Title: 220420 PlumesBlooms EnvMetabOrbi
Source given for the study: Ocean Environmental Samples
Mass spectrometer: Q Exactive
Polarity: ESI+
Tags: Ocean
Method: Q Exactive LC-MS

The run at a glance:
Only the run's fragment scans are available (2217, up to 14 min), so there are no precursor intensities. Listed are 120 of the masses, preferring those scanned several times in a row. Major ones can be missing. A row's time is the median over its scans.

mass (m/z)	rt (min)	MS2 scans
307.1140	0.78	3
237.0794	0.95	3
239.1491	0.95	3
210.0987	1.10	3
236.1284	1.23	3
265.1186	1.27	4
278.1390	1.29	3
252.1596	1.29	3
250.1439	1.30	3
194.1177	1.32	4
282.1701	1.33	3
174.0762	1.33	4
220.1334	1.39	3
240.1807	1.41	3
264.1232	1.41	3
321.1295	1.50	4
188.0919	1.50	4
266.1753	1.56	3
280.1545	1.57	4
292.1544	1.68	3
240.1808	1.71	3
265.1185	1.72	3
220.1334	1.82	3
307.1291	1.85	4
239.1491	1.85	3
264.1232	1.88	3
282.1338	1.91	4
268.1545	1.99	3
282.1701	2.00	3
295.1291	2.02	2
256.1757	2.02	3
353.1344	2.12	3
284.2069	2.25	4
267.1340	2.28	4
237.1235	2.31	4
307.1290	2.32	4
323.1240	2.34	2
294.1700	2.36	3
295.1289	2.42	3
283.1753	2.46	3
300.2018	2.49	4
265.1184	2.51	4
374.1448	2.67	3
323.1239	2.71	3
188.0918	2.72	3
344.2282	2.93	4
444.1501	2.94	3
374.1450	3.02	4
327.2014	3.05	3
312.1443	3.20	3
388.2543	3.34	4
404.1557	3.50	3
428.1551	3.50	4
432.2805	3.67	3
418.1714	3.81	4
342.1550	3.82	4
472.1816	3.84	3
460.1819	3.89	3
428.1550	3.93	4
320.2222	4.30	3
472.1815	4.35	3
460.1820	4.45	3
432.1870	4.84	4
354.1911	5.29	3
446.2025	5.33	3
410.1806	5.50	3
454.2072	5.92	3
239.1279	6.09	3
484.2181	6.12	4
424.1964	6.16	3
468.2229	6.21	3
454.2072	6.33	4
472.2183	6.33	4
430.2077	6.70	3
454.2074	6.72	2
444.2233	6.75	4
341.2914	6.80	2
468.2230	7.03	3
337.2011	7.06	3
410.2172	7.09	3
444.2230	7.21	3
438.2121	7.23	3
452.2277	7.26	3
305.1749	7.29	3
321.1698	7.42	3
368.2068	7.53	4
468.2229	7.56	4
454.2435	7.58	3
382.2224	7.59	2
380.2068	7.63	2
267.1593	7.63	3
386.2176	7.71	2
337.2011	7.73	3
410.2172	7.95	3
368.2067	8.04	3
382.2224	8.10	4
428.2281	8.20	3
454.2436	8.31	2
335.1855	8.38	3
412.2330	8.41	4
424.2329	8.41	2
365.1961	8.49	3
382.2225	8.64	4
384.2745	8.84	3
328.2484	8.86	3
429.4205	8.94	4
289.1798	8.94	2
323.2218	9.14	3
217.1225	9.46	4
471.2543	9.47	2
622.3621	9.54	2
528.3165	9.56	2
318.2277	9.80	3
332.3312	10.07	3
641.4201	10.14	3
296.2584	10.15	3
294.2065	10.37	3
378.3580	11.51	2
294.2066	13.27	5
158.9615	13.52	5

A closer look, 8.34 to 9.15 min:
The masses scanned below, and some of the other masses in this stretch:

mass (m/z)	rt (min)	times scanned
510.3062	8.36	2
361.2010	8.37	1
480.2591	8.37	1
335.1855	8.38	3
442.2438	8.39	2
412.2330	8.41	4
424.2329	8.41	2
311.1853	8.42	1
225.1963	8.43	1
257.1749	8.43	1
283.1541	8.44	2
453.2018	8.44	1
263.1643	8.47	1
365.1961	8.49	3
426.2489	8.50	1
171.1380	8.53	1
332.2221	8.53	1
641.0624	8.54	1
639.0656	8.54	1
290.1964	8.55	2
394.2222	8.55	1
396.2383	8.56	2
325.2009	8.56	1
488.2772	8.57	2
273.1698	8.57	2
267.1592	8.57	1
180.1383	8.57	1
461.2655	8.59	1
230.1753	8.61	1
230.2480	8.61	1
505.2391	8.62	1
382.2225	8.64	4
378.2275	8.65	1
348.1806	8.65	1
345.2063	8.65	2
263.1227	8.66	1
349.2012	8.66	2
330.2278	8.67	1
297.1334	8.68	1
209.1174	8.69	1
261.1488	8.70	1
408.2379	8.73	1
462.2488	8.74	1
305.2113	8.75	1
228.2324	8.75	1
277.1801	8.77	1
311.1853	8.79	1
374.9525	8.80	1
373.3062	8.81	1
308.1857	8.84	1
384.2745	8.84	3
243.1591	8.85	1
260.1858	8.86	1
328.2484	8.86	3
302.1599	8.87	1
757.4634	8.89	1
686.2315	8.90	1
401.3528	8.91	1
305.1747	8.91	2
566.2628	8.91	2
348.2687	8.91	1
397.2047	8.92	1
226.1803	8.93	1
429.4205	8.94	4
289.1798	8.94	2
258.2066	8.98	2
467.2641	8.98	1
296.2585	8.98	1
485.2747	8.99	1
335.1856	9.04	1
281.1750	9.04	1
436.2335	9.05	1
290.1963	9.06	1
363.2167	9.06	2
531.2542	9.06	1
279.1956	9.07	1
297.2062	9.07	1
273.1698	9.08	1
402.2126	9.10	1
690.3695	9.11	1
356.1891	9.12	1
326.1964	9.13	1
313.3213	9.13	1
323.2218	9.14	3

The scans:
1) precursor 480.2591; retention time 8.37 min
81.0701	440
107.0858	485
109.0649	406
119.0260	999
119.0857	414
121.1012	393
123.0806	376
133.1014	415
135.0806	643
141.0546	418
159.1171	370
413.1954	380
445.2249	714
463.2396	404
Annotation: C25H38NO8+; most likely C25H34O8 as [M+NH4]+. No structure assigned. Estimated probability 0.93.
Peaks:
m/z 413.1954 C24H29O6+
m/z 159.1171 C12H15+
m/z 141.0546 C7H9O3+
m/z 135.0806 C9H11O+
m/z 133.1014 C10H13+
m/z 123.0806 C8H11O+
m/z 121.1012 C9H13+
m/z 119.0857 C9H11+
m/z 109.0649 C7H9O+
m/z 107.0858 C8H11+
m/z 81.0701 C6H9+

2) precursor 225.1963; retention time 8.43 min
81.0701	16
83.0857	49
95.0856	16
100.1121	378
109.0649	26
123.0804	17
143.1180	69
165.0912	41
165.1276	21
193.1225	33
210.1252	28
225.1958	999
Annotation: [M+H]+ of C13H24N2O; best candidate, uncertain: Dicyclohexylurea, O=C(NC1CCCCC1)NC1CCCCC1. Estimated probability 0.69.
Peaks:
m/z 225.1958 C13H25N2O+ (precursor)
m/z 165.1276 C11H17O+
m/z 143.1180 C7H15N2O+
m/z 123.0804 C8H11O+
m/z 109.0649 C7H9O+
m/z 100.1121 C6H14N+
m/z 95.0856 C7H11+
m/z 83.0857 C6H11+
m/z 81.0701 C6H9+
Possible structures for C13H24N2O [M+H]+ (probability):
Dicyclohexylurea, O=C(NC1CCCCC1)NC1CCCCC1: 0.69
something else: 0.31

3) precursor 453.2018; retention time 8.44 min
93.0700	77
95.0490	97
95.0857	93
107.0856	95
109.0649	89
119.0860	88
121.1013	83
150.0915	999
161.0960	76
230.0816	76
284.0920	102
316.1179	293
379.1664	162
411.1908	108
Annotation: Best ion formula, uncertain: C25H29N2O6+. Estimated probability 0.88.
Peaks:
m/z 411.1908 C23H27N2O5+
m/z 379.1664 C22H23N2O4+
m/z 316.1179 C17H18NO5+
m/z 284.0920 C16H14NO4+
m/z 230.0816 C13H12NO3+
m/z 161.0960 C11H13O+
m/z 150.0915 C9H12NO+
m/z 121.1013 C9H13+
m/z 119.0860 C9H11+
m/z 109.0649 C7H9O+
m/z 107.0856 C8H11+
m/z 95.0857 C7H11+
m/z 95.0490 C6H7O+
m/z 93.0700 C7H9+

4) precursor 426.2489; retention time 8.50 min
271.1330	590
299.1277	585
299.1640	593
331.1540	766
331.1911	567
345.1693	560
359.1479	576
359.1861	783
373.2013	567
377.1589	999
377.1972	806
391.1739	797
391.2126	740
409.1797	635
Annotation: C22H36NO7+; most likely C22H32O7 as [M+NH4]+. No structure assigned. Estimated probability 0.98.
Peaks:
m/z 391.2126 C22H31O6+
m/z 373.2013 C22H29O5+
m/z 359.1861 C21H27O5+
m/z 345.1693 C20H25O5+
m/z 331.1911 C20H27O4+
m/z 331.1540 C19H23O5+
m/z 299.1640 C19H23O3+

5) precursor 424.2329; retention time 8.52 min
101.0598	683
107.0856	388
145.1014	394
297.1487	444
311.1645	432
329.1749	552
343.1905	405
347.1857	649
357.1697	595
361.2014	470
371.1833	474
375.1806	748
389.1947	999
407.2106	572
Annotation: C22H34NO7+; most likely C22H30O7 as [M+NH4]+. No structure assigned. Estimated probability 0.95.
Peaks:
m/z 375.1806 C21H27O6+
m/z 361.2014 C21H29O5+
m/z 357.1697 C21H25O5+
m/z 347.1857 C20H27O5+
m/z 343.1905 C21H27O4+
m/z 329.1749 C20H25O4+
m/z 311.1645 C20H23O3+
m/z 297.1487 C19H21O3+
m/z 145.1014 C11H13+
m/z 107.0856 C8H11+
m/z 101.0598 C5H9O2+

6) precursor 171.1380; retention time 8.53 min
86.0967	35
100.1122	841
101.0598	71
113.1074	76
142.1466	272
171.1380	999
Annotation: C10H19O2+; most likely C10H18O2 as [M+H]+. No structure assigned. Some main peaks are unassigned, so the spectrum may be mixed.

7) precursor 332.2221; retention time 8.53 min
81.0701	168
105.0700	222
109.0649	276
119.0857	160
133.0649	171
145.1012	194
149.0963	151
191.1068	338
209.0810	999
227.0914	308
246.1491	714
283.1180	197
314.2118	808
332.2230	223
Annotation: Ion formula C20H30NO3+; adduct and structure open. Estimated probability 1.00.
Peaks:
m/z 332.2230 C20H30NO3+ (precursor)
m/z 314.2118 C20H28NO2+
m/z 246.1491 C15H20NO2+
m/z 191.1068 C12H15O2+
m/z 149.0963 C10H13O+
m/z 145.1012 C11H13+
m/z 133.0649 C9H9O+
m/z 119.0857 C9H11+
m/z 109.0649 C7H9O+
m/z 105.0700 C8H9+
m/z 81.0701 C6H9+

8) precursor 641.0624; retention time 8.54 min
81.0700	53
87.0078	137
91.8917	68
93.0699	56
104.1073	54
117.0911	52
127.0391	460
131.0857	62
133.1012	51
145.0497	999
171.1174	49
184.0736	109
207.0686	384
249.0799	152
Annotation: By mass alone: 145.0497 C6H9O4+, 133.1012 C10H13+, 131.0857 C10H11+, 127.0391 C6H7O3+, 117.0911 C6H13O2+, 104.1073 C5H14NO+, 93.0699 C7H9+, 87.0078 C3H3O3+, 81.0700 C6H9+.

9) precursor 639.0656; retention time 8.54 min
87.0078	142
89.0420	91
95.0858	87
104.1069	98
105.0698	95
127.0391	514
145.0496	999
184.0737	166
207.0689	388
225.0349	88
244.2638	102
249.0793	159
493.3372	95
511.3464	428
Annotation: By mass alone: 145.0496 C6H9O4+, 127.0391 C6H7O3+, 105.0698 C8H9+, 104.1069 C5H14NO+, 95.0858 C7H11+, 87.0078 C3H3O3+.

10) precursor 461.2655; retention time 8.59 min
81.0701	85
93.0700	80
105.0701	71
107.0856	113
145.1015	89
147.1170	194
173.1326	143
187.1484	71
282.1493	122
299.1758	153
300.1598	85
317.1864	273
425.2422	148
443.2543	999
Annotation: Formula candidates: C25H37N2O6+ 0.71. The first would be C25H36N2O6 as [M+H]+. Assuming C25H37N2O6+: fragment formulas: 443.2543 C25H35N2O5+, 317.1864 C18H25N2O3+, 300.1598 C18H22NO3+, 299.1758 C18H23N2O2+, 282.1493 C18H20NO2+, 187.1484 C14H19+, 173.1326 C13H17+, 147.1170 C11H15+, 145.1015 C11H13+, 107.0856 C8H11+, 105.0701 C8H9+, 93.0700 C7H9+, 81.0701 C6H9+. Neutral losses: H2O to 443.2543.

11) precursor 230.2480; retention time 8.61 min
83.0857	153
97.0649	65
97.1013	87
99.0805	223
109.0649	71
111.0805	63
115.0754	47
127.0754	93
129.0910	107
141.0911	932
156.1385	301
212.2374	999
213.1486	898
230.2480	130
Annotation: C14H32NO+; most likely C14H31NO as [M+H]+. No structure assigned. Some main peaks are unassigned, so the spectrum may be mixed.

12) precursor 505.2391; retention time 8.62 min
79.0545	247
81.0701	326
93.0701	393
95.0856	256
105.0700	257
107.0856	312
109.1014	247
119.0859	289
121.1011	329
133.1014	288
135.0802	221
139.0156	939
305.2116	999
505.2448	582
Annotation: By mass alone: 135.0802 C9H11O+, 133.1014 C10H13+, 121.1011 C9H13+, 119.0859 C9H11+, 109.1014 C8H13+, 107.0856 C8H11+, 105.0700 C8H9+, 95.0856 C7H11+, 93.0701 C7H9+, 81.0701 C6H9+, 79.0545 C6H7+.

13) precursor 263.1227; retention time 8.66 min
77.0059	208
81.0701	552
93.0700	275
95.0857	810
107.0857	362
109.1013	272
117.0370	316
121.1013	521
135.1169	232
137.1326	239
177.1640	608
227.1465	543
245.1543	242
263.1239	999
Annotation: Neutral losses: HCl to 227.1465. By mass alone: 137.1326 C10H17+, 135.1169 C10H15+, 121.1013 C9H13+, 109.1013 C8H13+, 107.0857 C8H11+, 95.0857 C7H11+, 93.0700 C7H9+, 81.0701 C6H9+.

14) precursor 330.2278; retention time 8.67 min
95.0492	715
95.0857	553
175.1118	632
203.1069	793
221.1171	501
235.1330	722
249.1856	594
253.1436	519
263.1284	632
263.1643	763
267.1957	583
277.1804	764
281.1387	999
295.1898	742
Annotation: Ion formula C17H32NO5+; adduct and structure open. Estimated probability 1.00.
Peaks:
m/z 295.1898 C17H27O4+
m/z 277.1804 C17H25O3+
m/z 267.1957 C16H27O3+
m/z 263.1643 C16H23O3+
m/z 253.1436 C14H21O4+
m/z 249.1856 C16H25O2+
m/z 235.1330 C14H19O3+
m/z 175.1118 C12H15O+
m/z 95.0857 C7H11+
m/z 95.0492 C6H7O+

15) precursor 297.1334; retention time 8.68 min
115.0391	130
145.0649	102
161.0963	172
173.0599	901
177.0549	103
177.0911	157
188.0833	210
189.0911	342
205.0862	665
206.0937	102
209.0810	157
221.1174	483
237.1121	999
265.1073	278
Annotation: C15H21O6+; most likely C15H20O6 as [M+H]+. No structure assigned. Estimated probability 0.90.
Peaks:
m/z 265.1073 C14H17O5+
m/z 237.1121 C13H17O4+
m/z 221.1174 C13H17O3+
m/z 209.0810 C11H13O4+
m/z 206.0937 C12H14O3+•
m/z 205.0862 C12H13O3+
m/z 189.0911 C12H13O2+
m/z 188.0833 C12H12O2+•
m/z 177.0911 C11H13O2+
m/z 177.0549 C10H9O3+
m/z 161.0963 C11H13O+
m/z 145.0649 C10H9O+
m/z 115.0391 C5H7O3+

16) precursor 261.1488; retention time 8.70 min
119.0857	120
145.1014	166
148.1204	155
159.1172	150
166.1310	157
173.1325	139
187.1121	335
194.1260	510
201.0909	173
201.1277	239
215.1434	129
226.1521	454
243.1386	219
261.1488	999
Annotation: Ion formula C16H21O3+; adduct and structure open. Estimated probability 1.00.
Peaks:
m/z 261.1488 C16H21O3+ (precursor)
m/z 243.1386 C16H19O2+
m/z 215.1434 C15H19O+
m/z 201.1277 C14H17O+
m/z 201.0909 C13H13O2+
m/z 187.1121 C13H15O+
m/z 173.1325 C13H17+
m/z 159.1172 C12H15+
m/z 145.1014 C11H13+
m/z 119.0857 C9H11+

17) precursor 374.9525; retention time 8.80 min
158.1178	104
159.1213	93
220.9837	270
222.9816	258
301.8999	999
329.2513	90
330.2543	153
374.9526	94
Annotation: Formula candidates: C16H9BrClN2O2+ 0.21. By mass alone: 158.1178 C8H16NO2+.

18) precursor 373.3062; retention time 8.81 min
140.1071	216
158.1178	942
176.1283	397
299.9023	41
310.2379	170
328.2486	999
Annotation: Best ion formula, uncertain: C20H41N2O4+. Estimated probability 0.71.
Peaks:
m/z 328.2486 C18H34NO4+
m/z 310.2379 C18H32NO3+
m/z 176.1283 C8H18NO3+
m/z 158.1178 C8H16NO2+
m/z 140.1071 C8H14NO+

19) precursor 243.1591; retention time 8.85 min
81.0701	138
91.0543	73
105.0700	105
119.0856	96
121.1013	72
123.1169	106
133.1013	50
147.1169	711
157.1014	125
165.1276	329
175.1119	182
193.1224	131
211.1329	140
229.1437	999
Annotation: A weak lead: FA 12:2;O2 methyl ester, C13H22O4, [M+H]+. Estimated probability 0.55.
Peaks:
m/z 229.1437 C12H21O4+
m/z 211.1329 C12H19O3+
m/z 193.1224 C12H17O2+
m/z 175.1119 C12H15O+
m/z 165.1276 C11H17O+
m/z 157.1014 C12H13+
m/z 147.1169 C11H15+
m/z 133.1013 C10H13+
m/z 123.1169 C9H15+
m/z 121.1013 C9H13+
m/z 119.0856 C9H11+
m/z 105.0700 C8H9+
m/z 91.0543 C7H7+
m/z 81.0701 C6H9+

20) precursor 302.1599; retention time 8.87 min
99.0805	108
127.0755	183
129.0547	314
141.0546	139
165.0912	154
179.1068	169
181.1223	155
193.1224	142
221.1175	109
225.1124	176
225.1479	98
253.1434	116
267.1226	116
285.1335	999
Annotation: C14H24NO6+; most likely C14H20O6 as [M+NH4]+. No structure assigned. Estimated probability 0.96.
Peaks:
m/z 285.1335 C14H21O6+
m/z 267.1226 C14H19O5+
m/z 225.1479 C13H21O3+
m/z 225.1124 C12H17O4+
m/z 221.1175 C13H17O3+
m/z 193.1224 C12H17O2+
m/z 181.1223 C11H17O2+
m/z 179.1068 C11H15O2+
m/z 165.0912 C10H13O2+
m/z 141.0546 C7H9O3+
m/z 129.0547 C6H9O3+
m/z 127.0755 C7H11O2+
m/z 99.0805 C6H11O+

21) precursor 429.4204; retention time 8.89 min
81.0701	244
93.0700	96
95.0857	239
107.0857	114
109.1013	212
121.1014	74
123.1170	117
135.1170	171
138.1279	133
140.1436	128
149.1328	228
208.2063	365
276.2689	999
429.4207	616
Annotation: [M+H]+ of C29H52N2; a weak lead is CC(C)=CCNCCCCN(CC=C(C)C)CC1C(C)=CCC2C(C)(C)CCCC12C or something close to it. Estimated probability 0.51.
Peaks:
m/z 429.4207 C29H53N2+ (precursor)
m/z 276.2689 C19H34N+
m/z 208.2063 C14H26N+
m/z 149.1328 C11H17+
m/z 140.1436 C9H18N+
m/z 138.1279 C9H16N+
m/z 135.1170 C10H15+
m/z 123.1170 C9H15+
m/z 121.1014 C9H13+
m/z 109.1013 C8H13+
m/z 107.0857 C8H11+
m/z 95.0857 C7H11+
m/z 93.0700 C7H9+
m/z 81.0701 C6H9+
Possible structures for C29H52N2 [M+H]+ (probability):
CC(C)=CCNCCCCN(CC=C(C)C)CC1C(C)=CCC2C(C)(C)CCCC12C: 0.19
CC(C)=CCCC(C)=CCCC(C)=CCNCCCCNCC=C(C)CCC=C(C)C (in silico): 0.10
something else: 0.71

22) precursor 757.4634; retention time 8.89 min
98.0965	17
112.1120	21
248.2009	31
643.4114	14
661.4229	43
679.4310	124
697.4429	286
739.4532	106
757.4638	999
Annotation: C42H65N2O10+; most likely C42H64N2O10 as [M+H]+. No structure assigned. Estimated probability 0.73.
Peaks:
m/z 757.4638 C42H65N2O10+ (precursor)
m/z 739.4532 C42H63N2O9+
m/z 697.4429 C40H61N2O8+
m/z 679.4310 C40H59N2O7+
m/z 661.4229 C40H57N2O6+
m/z 643.4114 C40H55N2O5+
m/z 248.2009 C16H26NO+
m/z 112.1120 C7H14N+
m/z 98.0965 C6H12N+
Possible structures for C42H64N2O10 [M+H]+ (probability):
CNCCNCC1(O)C2OC(=O)C=C2C2C(CC3(O)C2(C)CCC2C3(O)CC3CC(C(C)C4CCCC4)CCC4C(O)CCC2(C=O)C34OC(C)=O)C1O (in silico): 0.05
CNCCNCC1(O)C2OC(=O)C=C2C2C(CC3(OC(C)=O)C2(C)CCC2C3(O)CC3CC(C(C)C4CCCC4)CCC4C(O)CCC2(C=O)C34O)C1O (in silico): 0.03
CNCCNCC1(O)C2OC(=O)C=C2C2C(CC3(O)C2(C)CCC2C3(O)CC3CC(C(C)C4CCCC4)CCC4C(OC(C)=O)CCC2(C=O)C34O)C1O (in silico): 0.03
something else: 0.89

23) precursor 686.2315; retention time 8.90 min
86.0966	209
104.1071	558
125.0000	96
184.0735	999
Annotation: By mass alone: 104.1071 C5H14NO+, 86.0966 C5H12N+. Commonly read as 104.1071 (choline), though other structures fit.

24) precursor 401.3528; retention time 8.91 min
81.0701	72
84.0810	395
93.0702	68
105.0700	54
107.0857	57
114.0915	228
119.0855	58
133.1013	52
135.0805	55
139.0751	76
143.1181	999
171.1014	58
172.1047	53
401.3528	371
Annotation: Formula candidates: C26H45N2O+ 0.68. The first would be C26H44N2O as [M+H]+. Assuming C26H45N2O+: fragment formulas: 143.1181 C7H15N2O+, 135.0805 C9H11O+, 133.1013 C10H13+, 119.0855 C9H11+, 114.0915 C6H12NO+, 107.0857 C8H11+, 105.0700 C8H9+, 93.0702 C7H9+, 84.0810 C5H10N+, 81.0701 C6H9+.

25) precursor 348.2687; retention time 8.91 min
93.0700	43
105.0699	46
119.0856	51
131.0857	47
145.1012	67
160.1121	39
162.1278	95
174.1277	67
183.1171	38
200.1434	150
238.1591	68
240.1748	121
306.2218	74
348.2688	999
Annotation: Best ion formula, uncertain: C25H34N+. Estimated probability 0.65.
Peaks:
m/z 348.2688 C25H34N+ (precursor)
m/z 306.2218 C22H28N+
m/z 240.1748 C17H22N+
m/z 238.1591 C17H20N+
m/z 200.1434 C14H18N+
m/z 183.1171 C14H15+
m/z 174.1277 C12H16N+
m/z 162.1278 C11H16N+
m/z 160.1121 C11H14N+
m/z 145.1012 C11H13+
m/z 131.0857 C10H11+
m/z 119.0856 C9H11+
m/z 105.0699 C8H9+
m/z 93.0700 C7H9+

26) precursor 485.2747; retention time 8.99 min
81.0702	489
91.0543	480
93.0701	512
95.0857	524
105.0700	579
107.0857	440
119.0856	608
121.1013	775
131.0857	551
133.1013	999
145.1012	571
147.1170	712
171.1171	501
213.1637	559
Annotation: A weak lead: MGMG 16:4, C25H40O9, [M+H]+. Estimated probability 0.59.
Peaks:
m/z 213.1637 C16H21+
m/z 171.1171 C13H15+
m/z 147.1170 C11H15+
m/z 145.1012 C11H13+
m/z 133.1013 C10H13+
m/z 131.0857 C10H11+
m/z 121.1013 C9H13+
m/z 119.0856 C9H11+
m/z 107.0857 C8H11+
m/z 105.0700 C8H9+
m/z 95.0857 C7H11+
m/z 93.0701 C7H9+
m/z 91.0543 C7H7+
m/z 81.0702 C6H9+

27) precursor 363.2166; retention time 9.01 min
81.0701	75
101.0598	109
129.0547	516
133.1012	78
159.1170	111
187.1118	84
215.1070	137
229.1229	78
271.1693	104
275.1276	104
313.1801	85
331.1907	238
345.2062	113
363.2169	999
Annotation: C21H31O5+; most likely C21H30O5 as [M+H]+. No structure assigned. Estimated probability 0.83.
Peaks:
m/z 363.2169 C21H31O5+ (precursor)
m/z 345.2062 C21H29O4+
m/z 331.1907 C20H27O4+
m/z 313.1801 C20H25O3+
m/z 275.1276 C16H19O4+
m/z 271.1693 C18H23O2+
m/z 229.1229 C15H17O2+
m/z 215.1070 C14H15O2+
m/z 187.1118 C13H15O+
m/z 159.1170 C12H15+
m/z 133.1012 C10H13+
m/z 129.0547 C6H9O3+
m/z 101.0598 C5H9O2+
m/z 81.0701 C6H9+

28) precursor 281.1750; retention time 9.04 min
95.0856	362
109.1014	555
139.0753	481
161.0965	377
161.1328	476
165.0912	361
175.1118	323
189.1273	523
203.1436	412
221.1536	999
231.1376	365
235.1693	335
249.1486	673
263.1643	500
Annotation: C16H25O4+; most likely C16H24O4 as [M+H]+. No structure assigned. Estimated probability 0.93.
Peaks:
m/z 263.1643 C16H23O3+
m/z 249.1486 C15H21O3+
m/z 235.1693 C15H23O2+
m/z 231.1376 C15H19O2+
m/z 221.1536 C14H21O2+
m/z 203.1436 C14H19O+
m/z 189.1273 C13H17O+
m/z 175.1118 C12H15O+
m/z 165.0912 C10H13O2+
m/z 161.1328 C12H17+
m/z 161.0965 C11H13O+
m/z 139.0753 C8H11O2+
m/z 109.1014 C8H13+
m/z 95.0856 C7H11+

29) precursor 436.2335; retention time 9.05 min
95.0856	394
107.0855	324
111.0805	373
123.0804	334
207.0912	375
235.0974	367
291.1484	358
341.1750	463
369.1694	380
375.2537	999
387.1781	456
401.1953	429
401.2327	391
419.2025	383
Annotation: Best ion formula, uncertain: C23H34NO7+. Another ion of the same compound would help confirm this. Estimated probability 0.84.
Peaks:
m/z 401.1953 C23H29O6+
m/z 369.1694 C22H25O5+
m/z 341.1750 C21H25O4+
m/z 235.0974 C13H15O4+
m/z 123.0804 C8H11O+
m/z 111.0805 C7H11O+
m/z 107.0855 C8H11+
m/z 95.0856 C7H11+

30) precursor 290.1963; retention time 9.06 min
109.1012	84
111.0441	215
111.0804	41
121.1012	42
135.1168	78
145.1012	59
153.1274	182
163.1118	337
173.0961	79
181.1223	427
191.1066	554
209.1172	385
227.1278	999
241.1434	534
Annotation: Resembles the [M+NH4]+ spectrum of 4-Oxododecanedioic acid (O=C(O)CCCCCCCC(=O)CCC(=O)O, m/z 262.1649); the precursor differs by +C2H4. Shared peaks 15, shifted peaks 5. Likely C14H24O5, observed as [M+NH4]+. The scaffold is a hypothesis.
Peaks:
m/z 227.1278 C12H19O4+
m/z 209.1172 C12H17O3+
m/z 191.1066 C12H15O2+
m/z 181.1223 C11H17O2+
m/z 173.0961 C12H13O+
m/z 163.1118 C11H15O+
m/z 153.1274 C10H17O+
m/z 145.1012 C11H13+
m/z 135.1168 C10H15+
m/z 121.1012 C9H13+
m/z 111.0804 C7H11O+
m/z 111.0441 C6H7O2+
m/z 109.1012 C8H13+

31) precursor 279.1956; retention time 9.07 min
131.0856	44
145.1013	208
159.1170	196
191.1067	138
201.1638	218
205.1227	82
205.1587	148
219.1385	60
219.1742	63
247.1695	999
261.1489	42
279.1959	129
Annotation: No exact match. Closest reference: Methyl jasmonate, CCC=CCC1C(=O)CCC1CC(=O)OC ([M+H]+ 225.1485), shifted by +54.0470 (+C4H6). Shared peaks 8, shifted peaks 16. Ion C17H27O3+, neutral C17H26O3. Treat the relationship as a lead only.
Peaks:
m/z 279.1959 C17H27O3+ (precursor)
m/z 247.1695 C16H23O2+
m/z 219.1742 C15H23O+
m/z 219.1385 C14H19O2+
m/z 205.1587 C14H21O+
m/z 205.1227 C13H17O2+
m/z 201.1638 C15H21+
m/z 191.1067 C12H15O2+
m/z 159.1170 C12H15+
m/z 145.1013 C11H13+
m/z 131.0856 C10H11+

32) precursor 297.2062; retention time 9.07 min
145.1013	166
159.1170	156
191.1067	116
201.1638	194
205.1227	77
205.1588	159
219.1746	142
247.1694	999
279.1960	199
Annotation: Ion formula C17H29O4+; adduct and structure open. Estimated probability 1.00.
Peaks:
m/z 279.1960 C17H27O3+
m/z 247.1694 C16H23O2+
m/z 219.1746 C15H23O+
m/z 205.1588 C14H21O+
m/z 201.1638 C15H21+
m/z 159.1170 C12H15+
m/z 145.1013 C11H13+

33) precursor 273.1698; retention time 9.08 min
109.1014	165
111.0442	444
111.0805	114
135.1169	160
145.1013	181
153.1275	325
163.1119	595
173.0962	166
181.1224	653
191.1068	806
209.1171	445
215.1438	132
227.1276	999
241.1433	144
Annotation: Elutes with scan 30, and together they fit one molecule, C14H24O5, as [M+NH4]+ there and [M+H]+ here. That would make the ion C14H25O5+.
Peaks:
m/z 241.1433 C13H21O4+
m/z 227.1276 C12H19O4+
m/z 209.1171 C12H17O3+
m/z 191.1068 C12H15O2+
m/z 181.1224 C11H17O2+
m/z 173.0962 C12H13O+
m/z 163.1119 C11H15O+
m/z 153.1275 C10H17O+
m/z 145.1013 C11H13+
m/z 135.1169 C10H15+
m/z 111.0805 C7H11O+
m/z 111.0442 C6H7O2+
m/z 109.1014 C8H13+

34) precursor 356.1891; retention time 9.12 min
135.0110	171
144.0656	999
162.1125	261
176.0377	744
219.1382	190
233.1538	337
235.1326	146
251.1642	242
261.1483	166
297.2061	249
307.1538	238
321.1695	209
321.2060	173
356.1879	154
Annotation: Formula candidates: C18H30NO4S+ 0.63. The first would be C18H29NO4S as [M+H]+. Assuming C18H30NO4S+: assigned product ions: 297.2061 C17H29O4+, 261.1483 C16H21O3+, 251.1642 C15H23O3+, 235.1326 C14H19O3+, 233.1538 C15H21O2+, 219.1382 C14H19O2+, 176.0377 C6H10NO3S+, 162.1125 C7H16NO3+, 144.0656 C6H10NO3+, 135.0110 C4H7O3S+.

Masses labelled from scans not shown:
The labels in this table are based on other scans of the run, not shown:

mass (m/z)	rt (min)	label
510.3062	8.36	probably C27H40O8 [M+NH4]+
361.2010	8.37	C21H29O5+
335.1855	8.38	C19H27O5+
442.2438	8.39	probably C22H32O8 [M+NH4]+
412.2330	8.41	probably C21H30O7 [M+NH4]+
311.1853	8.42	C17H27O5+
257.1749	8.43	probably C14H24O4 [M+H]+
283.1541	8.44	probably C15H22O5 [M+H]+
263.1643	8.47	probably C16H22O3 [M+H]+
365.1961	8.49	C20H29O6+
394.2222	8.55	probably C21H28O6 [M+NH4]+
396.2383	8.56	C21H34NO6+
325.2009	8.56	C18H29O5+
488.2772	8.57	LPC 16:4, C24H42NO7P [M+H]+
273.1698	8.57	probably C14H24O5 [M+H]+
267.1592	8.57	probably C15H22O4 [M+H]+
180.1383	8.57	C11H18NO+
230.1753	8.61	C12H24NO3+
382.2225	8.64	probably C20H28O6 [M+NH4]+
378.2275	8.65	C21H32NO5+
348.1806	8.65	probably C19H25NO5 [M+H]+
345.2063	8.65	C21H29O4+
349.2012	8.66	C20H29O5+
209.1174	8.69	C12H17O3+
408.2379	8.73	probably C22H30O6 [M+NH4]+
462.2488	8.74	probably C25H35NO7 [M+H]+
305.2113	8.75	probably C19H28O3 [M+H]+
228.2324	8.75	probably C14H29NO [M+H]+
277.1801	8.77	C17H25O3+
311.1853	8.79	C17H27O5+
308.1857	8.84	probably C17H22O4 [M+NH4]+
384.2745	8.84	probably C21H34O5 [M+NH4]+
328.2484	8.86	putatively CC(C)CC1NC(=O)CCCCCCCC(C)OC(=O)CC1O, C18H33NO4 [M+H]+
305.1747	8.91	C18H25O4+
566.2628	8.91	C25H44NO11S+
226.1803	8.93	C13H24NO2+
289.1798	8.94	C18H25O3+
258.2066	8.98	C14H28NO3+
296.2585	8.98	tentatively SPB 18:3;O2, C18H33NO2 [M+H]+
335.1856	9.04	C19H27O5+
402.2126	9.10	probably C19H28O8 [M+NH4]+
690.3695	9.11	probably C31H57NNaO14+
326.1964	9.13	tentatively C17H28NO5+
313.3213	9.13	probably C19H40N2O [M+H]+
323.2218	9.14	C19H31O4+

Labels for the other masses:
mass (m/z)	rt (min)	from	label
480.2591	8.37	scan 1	probably C25H34O8 [M+NH4]+
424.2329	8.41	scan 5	probably C22H30O7 [M+NH4]+
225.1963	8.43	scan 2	tentatively Dicyclohexylurea, C13H24N2O [M+H]+, usually a lab contaminant
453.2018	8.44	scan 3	tentatively C25H29N2O6+
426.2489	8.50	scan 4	probably C22H32O7 [M+NH4]+
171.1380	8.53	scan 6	probably C10H18O2 [M+H]+ (the spectrum may be mixed)
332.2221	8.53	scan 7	C20H30NO3+
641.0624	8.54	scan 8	unknown
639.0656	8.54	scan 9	unknown
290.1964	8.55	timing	probably [M+NH4]+ of the molecule that gives 273.1698 (C14H24O5)
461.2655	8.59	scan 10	unknown
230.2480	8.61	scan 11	probably C14H31NO [M+H]+ (the spectrum may be mixed)
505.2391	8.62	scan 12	unknown
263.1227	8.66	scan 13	unknown
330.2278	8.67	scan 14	C17H32NO5+
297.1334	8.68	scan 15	probably C15H20O6 [M+H]+
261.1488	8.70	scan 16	C16H21O3+
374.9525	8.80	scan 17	unknown
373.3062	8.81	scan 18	tentatively C20H41N2O4+
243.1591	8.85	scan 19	tentatively FA 12:2;O2 methyl ester, C13H22O4 [M+H]+
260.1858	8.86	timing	probably [M+NH4]+ of the molecule that gives 243.1591 (tentatively FA 12:2;O2 methyl ester)
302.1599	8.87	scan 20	probably C14H20O6 [M+NH4]+
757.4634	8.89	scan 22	probably C42H64N2O10 [M+H]+
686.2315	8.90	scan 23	unknown
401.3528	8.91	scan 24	unknown
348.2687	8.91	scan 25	tentatively C25H34N+
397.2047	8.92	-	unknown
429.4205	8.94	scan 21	tentatively CC(C)=CCNCCCCN(CC=C(C)C)CC1C(C)=CCC2C(C)(C)CCCC12C or an isomer, C29H52N2 [M+H]+
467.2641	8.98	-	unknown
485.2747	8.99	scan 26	tentatively MGMG 16:4, C25H40O9 [M+H]+
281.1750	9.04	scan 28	probably C16H24O4 [M+H]+
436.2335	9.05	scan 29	tentatively C23H34NO7+
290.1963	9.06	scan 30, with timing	probably [M+NH4]+ of the molecule that gives 273.1698 (C14H24O5)
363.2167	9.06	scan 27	probably C21H30O5 [M+H]+
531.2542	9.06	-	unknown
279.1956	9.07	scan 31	probably C17H26O3 [M+H]+
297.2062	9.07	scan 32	C17H29O4+
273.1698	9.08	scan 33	probably C14H24O5 [M+H]+
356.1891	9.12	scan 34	unknown

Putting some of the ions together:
- At 8.57 min, 2 masses probably come from one molecule, C14H24O5: 273.1698 [M+H]+ and 290.1964 [M+NH4]+.
- At 8.85 min, 2 masses probably come from one molecule, tentatively FA 12:2;O2 methyl ester (C13H22O4): 243.1591 [M+H]+ and 260.1858 [M+NH4]+.
- At 9.08 min, 2 masses probably come from one molecule, C14H24O5: 273.1698 [M+H]+ and 290.1963 [M+NH4]+.